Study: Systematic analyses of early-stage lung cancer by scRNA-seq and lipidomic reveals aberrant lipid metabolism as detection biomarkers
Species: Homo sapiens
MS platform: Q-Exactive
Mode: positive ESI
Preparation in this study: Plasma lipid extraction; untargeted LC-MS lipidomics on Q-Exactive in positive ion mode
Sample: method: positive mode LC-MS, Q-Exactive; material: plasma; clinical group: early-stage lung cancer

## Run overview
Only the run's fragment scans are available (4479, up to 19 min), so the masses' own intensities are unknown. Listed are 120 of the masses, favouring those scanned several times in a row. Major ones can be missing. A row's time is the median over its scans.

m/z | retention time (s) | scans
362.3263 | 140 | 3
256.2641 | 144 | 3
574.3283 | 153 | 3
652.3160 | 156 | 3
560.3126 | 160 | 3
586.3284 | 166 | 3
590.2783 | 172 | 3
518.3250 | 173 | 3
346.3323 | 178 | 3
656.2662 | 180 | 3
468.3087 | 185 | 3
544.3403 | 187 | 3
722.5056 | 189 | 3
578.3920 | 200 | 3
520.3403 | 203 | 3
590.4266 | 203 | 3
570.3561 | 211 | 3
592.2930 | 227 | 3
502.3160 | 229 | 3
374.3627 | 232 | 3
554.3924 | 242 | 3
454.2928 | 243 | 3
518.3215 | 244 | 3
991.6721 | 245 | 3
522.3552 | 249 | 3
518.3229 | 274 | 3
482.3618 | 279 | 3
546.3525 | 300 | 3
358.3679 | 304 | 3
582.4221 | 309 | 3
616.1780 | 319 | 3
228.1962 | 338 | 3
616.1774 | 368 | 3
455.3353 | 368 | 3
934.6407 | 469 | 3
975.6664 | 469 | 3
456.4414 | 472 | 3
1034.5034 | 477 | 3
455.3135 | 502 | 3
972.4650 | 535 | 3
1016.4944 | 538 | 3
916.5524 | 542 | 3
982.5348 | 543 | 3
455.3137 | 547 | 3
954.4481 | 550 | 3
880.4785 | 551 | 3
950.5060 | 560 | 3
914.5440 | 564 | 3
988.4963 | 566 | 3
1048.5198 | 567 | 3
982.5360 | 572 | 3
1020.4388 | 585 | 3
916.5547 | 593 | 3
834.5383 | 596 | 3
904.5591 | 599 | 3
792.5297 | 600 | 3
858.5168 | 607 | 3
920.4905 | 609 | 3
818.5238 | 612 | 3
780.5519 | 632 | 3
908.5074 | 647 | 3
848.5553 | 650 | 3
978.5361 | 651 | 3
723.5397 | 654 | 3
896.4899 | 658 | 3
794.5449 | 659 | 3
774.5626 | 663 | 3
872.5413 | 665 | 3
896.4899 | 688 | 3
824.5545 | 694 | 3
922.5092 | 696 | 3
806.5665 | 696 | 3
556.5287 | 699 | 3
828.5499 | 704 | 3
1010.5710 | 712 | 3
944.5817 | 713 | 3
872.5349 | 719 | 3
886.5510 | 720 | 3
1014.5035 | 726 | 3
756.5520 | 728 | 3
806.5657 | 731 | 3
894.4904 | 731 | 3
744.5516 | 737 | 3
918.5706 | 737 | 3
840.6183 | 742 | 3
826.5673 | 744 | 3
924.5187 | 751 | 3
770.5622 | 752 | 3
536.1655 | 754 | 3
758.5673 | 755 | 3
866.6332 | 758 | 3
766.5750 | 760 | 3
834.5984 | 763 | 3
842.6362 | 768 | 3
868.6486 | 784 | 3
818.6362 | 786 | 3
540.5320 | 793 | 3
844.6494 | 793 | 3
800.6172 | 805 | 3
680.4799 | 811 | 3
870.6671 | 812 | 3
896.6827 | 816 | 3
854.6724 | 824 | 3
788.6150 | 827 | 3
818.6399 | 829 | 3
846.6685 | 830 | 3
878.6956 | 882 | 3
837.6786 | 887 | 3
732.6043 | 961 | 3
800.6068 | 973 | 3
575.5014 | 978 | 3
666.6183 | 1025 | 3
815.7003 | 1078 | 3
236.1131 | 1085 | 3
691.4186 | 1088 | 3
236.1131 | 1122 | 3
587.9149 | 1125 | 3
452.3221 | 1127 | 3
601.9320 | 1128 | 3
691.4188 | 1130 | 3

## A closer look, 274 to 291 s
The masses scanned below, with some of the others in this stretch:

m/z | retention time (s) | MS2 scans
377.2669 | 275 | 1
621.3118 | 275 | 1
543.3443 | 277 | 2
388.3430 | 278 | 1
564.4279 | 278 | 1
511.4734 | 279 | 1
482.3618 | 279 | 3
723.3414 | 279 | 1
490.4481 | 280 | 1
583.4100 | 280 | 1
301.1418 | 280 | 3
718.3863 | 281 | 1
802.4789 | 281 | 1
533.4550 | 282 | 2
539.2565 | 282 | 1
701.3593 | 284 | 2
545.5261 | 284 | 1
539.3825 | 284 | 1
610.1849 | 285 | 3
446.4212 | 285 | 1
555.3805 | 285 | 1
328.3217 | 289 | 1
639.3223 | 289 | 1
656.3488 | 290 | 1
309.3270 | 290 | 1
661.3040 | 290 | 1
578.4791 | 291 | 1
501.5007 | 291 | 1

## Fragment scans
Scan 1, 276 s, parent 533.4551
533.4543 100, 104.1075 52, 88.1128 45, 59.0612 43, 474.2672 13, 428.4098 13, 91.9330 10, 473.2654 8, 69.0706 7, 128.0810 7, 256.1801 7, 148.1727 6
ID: The ion is C32H62NaO4+. This ion alone may not settle the call. Much of the strong signal is not assigned to this ion.

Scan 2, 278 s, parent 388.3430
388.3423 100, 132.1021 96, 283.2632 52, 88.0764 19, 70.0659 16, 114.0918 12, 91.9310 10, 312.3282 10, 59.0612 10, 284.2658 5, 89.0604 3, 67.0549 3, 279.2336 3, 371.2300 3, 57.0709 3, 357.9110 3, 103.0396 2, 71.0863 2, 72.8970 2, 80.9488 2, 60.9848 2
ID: [M+H]+ of C22H45NO4; a weak lead is 2-[bis(2-hydroxyethyl)amino]ethyl hexadecanoate, CCCCCCCCCCCCCCCC(=O)OCCN(CCO)CCO or something close to it. (p = 0.54).
Fragment ions:
  m/z 70.0659 C4H8N+
  m/z 88.0764 C4H10NO+
  m/z 114.0918 C6H12NO+
  m/z 132.1021 C6H14NO2+
  m/z 283.2632 C18H35O2+
  m/z 312.3282 C20H42NO+ loss of C2H4O3
  m/z 388.3423 C22H46NO4+ precursor

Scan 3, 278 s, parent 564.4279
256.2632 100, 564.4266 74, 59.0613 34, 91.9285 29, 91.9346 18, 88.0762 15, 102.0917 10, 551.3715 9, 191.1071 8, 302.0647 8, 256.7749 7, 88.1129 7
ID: By mass alone: 88.1129 C5H14N+, 88.0762 C4H10NO+, 59.0613 C2H7N2+.

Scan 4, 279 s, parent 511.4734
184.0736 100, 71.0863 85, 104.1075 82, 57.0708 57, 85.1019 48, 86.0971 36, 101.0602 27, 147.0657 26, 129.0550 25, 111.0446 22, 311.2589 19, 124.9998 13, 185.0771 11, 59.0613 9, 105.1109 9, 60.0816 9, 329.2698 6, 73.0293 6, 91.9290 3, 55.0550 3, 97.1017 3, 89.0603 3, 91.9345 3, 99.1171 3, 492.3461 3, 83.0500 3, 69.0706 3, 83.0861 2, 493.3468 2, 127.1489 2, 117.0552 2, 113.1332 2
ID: By mass alone: 104.1075 C5H14NO+, 86.0971 C5H12N+, 85.1019 C6H13+, 73.0293 C3H5O2+, 71.0863 C5H11+, 60.0816 C3H10N+, 59.0613 C2H7N2+, 57.0708 C4H9+. Often a marker: 104.1075 (choline); isomers are possible.

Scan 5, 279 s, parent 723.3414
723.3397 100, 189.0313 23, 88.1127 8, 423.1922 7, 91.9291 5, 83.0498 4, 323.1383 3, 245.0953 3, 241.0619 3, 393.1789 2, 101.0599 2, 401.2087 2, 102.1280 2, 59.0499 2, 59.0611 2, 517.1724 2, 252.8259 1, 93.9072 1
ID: Ion C35H58NaO10P2+, likely [M+Na]+ of C35H58O10P2; structure open. This ion alone may not settle the call. (p = 0.70).
Fragment ions:
  m/z 59.0499 C3H7O+
  m/z 83.0498 C5H7O+
  m/z 101.0599 C5H9O2+
  m/z 517.1724 C21H36NaO9P2+
  m/z 723.3397 C35H58NaO10P2+ precursor

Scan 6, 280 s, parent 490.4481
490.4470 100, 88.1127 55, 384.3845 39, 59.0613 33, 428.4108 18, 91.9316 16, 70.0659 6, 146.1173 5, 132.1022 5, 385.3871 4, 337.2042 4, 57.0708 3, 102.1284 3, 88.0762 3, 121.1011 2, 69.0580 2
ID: By mass alone: 102.1284 C6H16N+, 88.1127 C5H14N+, 70.0659 C4H8N+, 59.0613 C2H7N2+, 57.0708 C4H9+.

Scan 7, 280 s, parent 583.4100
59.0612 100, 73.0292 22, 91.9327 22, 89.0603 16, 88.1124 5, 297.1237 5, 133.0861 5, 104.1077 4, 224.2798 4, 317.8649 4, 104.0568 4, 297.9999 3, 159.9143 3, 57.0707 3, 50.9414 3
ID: By mass alone: 89.0603 C4H9O2+, 88.1124 C5H14N+, 73.0292 C3H5O2+, 59.0612 C2H7N2+. Often a marker: 89.0603 (polyethylene glycol unit); isomers are possible. Candidate ion formulas, none certain: C35H55N2O5+ 0.18.

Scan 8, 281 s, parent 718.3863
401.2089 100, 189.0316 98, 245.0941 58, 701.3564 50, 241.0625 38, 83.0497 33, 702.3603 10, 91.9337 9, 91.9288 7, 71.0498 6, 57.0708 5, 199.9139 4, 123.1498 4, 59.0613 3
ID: Appears at about the same time as scan 5, and together they fit one molecule, C35H58O10P2, as [M+Na]+ there and [M+NH4]+ here. The ion is then C35H62NO10P2+.
Ranked candidates for C35H58O10P2 [M+NH4]+:
  COP(=O)(OCC(CO)(CO)COP(=O)(OC)Oc1ccc(C(C)(C)C)cc1C(C)(C)C)Oc1ccc(C(C)(C)C)cc1C(C)(C)C (in silico), p=13%
  not listed, p=87%
Fragment ions:
  m/z 57.0708 C4H9+
  m/z 71.0498 C4H7O+
  m/z 83.0497 C5H7O+
  m/z 189.0316 C7H10O4P+
  m/z 199.9139 CNO7P2+
  m/z 241.0625 C11H14O4P+
  m/z 245.0941 C11H18O4P+
  m/z 401.2089 C20H34O6P+
  m/z 701.3564 C35H59O10P2+ loss of NH3

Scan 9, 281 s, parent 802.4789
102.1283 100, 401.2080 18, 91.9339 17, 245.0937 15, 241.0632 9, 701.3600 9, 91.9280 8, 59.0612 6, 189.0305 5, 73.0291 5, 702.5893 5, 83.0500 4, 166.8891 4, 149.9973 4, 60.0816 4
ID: By mass alone: 102.1283 C6H16N+, 73.0291 C3H5O2+, 59.0612 C2H7N2+.

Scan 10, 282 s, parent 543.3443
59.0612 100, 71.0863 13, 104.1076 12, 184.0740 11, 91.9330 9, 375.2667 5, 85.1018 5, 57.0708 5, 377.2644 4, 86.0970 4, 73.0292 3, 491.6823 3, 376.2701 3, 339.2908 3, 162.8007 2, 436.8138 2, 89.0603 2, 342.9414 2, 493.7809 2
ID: Best ion formula, uncertain: C27H53NaO7P+. This ion alone may not settle the call. Much of the strong signal is not assigned to this ion.

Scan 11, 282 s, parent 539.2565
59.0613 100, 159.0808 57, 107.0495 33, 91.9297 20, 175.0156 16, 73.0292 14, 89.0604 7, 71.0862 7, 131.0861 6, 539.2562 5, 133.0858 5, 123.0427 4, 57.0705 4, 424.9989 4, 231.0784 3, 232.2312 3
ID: By mass alone: 131.0861 C10H11+, 89.0604 C4H9O2+, 73.0292 C3H5O2+, 71.0862 C5H11+, 59.0613 C2H7N2+. Candidate ion formulas, none certain: C21H39N4O12+ 0.09.

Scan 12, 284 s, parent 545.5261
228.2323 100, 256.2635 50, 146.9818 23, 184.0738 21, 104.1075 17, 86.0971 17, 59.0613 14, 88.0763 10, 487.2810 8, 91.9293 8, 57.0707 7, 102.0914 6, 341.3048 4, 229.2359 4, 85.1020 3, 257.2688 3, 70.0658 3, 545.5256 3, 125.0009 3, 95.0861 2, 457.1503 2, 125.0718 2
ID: Best ion formula, uncertain: C32H69N2O4+. This ion alone may not settle the call. (p = 0.84).
Fragment ions:
  m/z 57.0707 C4H9+
  m/z 59.0613 C2H7N2+
  m/z 86.0971 C5H12N+
  m/z 88.0763 C4H10NO+
  m/z 102.0914 C5H12NO+
  m/z 104.1075 C5H14NO+
  m/z 228.2323 C14H30NO+
  m/z 256.2635 C16H34NO+
  m/z 545.5256 C32H69N2O4+ precursor

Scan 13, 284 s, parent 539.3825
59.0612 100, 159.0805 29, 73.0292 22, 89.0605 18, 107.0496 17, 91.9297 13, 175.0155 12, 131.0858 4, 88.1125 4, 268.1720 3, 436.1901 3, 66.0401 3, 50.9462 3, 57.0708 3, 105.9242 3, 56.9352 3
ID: A weak lead: LPC 18:1, C26H52NO7P, [M+NH4]+. This ion alone may not settle the call. (p = 0.54).
Fragment ions:
  m/z 59.0612 C2H7N2+
  m/z 73.0292 C3H5O2+
  m/z 107.0496 C7H7O+
  m/z 131.0858 C10H11+
  m/z 159.0805 C11H11O+

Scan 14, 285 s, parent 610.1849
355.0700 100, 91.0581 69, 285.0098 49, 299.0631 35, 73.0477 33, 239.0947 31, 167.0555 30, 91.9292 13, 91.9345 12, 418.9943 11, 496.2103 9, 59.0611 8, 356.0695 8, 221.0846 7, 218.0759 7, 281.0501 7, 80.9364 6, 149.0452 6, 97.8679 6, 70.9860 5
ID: Likely siloxane background ion. (p = 0.95)

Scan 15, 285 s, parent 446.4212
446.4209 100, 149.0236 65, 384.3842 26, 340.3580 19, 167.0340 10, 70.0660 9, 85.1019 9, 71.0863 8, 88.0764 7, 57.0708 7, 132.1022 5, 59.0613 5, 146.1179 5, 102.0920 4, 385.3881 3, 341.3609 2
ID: Best ion formula, uncertain: C26H56NO4+. (p = 0.61).
Fragment ions:
  m/z 57.0708 C4H9+
  m/z 70.0660 C4H8N+
  m/z 71.0863 C5H11+
  m/z 85.1019 C6H13+
  m/z 88.0764 C4H10NO+
  m/z 102.0920 C5H12NO+
  m/z 132.1022 C6H14NO2+
  m/z 146.1179 C7H16NO2+
  m/z 340.3580 C22H46NO+
  m/z 384.3842 C24H50NO2+ loss of C2H6O2
  m/z 446.4209 C26H56NO4+ precursor

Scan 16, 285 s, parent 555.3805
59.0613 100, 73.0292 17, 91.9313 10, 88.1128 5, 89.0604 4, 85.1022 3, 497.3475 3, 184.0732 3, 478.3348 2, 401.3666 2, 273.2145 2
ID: By mass alone: 88.1128 C5H14N+, 73.0292 C3H5O2+, 59.0613 C2H7N2+.

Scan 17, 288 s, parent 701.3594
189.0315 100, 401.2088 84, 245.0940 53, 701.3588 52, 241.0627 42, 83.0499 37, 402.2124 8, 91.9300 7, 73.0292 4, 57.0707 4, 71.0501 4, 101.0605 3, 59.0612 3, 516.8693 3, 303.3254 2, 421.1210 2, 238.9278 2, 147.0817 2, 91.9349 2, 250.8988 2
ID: Comes out with scan 5, and the two masses fit one molecule, C35H58O10P2, as [M+Na]+ there and [M+H]+ here. The ion is then C35H59O10P2+.
Fragment ions:
  m/z 57.0707 C4H9+
  m/z 73.0292 C3H5O2+
  m/z 83.0499 C5H7O+
  m/z 189.0315 C7H10O4P+
  m/z 241.0627 C11H14O4P+
  m/z 245.0940 C11H18O4P+
  m/z 401.2088 C20H34O6P+
  m/z 701.3588 C35H59O10P2+ precursor

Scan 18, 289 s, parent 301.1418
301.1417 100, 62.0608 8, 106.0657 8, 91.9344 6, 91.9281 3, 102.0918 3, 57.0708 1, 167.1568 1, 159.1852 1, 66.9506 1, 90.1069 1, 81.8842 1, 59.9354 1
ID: By mass alone: 159.1852 C9H23N2+, 106.0657 C7H8N+, 62.0608 C2H8NO+, 57.0708 C4H9+.

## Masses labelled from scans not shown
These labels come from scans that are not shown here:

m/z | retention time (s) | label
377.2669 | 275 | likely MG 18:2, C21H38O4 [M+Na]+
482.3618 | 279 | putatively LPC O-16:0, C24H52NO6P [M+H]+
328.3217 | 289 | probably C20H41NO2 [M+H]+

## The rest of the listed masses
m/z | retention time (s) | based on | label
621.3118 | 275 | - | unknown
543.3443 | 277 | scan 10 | tentatively C27H53NaO7P+ (the spectrum may be mixed)
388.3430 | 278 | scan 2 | tentatively 2-[bis(2-hydroxyethyl)amino]ethyl hexadecanoate or an isomer, C22H45NO4 [M+H]+, usually a lab contaminant
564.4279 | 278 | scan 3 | unknown
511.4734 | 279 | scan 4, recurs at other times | unknown (perhaps background, or a peak's tail)
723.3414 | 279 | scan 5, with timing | probably [M+Na]+ of the molecule that gives 718.3863 (C35H58O10P2)
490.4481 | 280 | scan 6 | unknown
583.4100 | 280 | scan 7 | unknown
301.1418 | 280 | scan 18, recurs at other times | unknown (perhaps background, or a peak's tail)
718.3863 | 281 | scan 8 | probably C35H58O10P2 [M+NH4]+
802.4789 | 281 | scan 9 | unknown
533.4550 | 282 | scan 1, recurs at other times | probably C32H62NaO4+ (the spectrum may be mixed) (perhaps background, or a peak's tail)
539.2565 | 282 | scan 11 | unknown
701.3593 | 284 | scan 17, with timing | probably [M+H]+ of the molecule that gives 718.3863 (C35H58O10P2)
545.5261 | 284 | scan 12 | tentatively C32H69N2O4+
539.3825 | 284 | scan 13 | tentatively LPC 18:1, C26H52NO7P [M+NH4]+
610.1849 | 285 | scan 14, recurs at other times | probably a siloxane background ion (perhaps background, or a peak's tail)
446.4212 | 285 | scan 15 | tentatively C26H56NO4+
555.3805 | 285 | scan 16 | unknown
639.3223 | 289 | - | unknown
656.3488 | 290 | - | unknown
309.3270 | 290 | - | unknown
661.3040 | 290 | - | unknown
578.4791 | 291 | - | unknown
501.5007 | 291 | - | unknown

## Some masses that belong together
- At 281 s, 3 masses probably come from one molecule, C35H58O10P2: 718.3863 [M+NH4]+, 701.3593 [M+H]+ and 723.3414 [M+Na]+.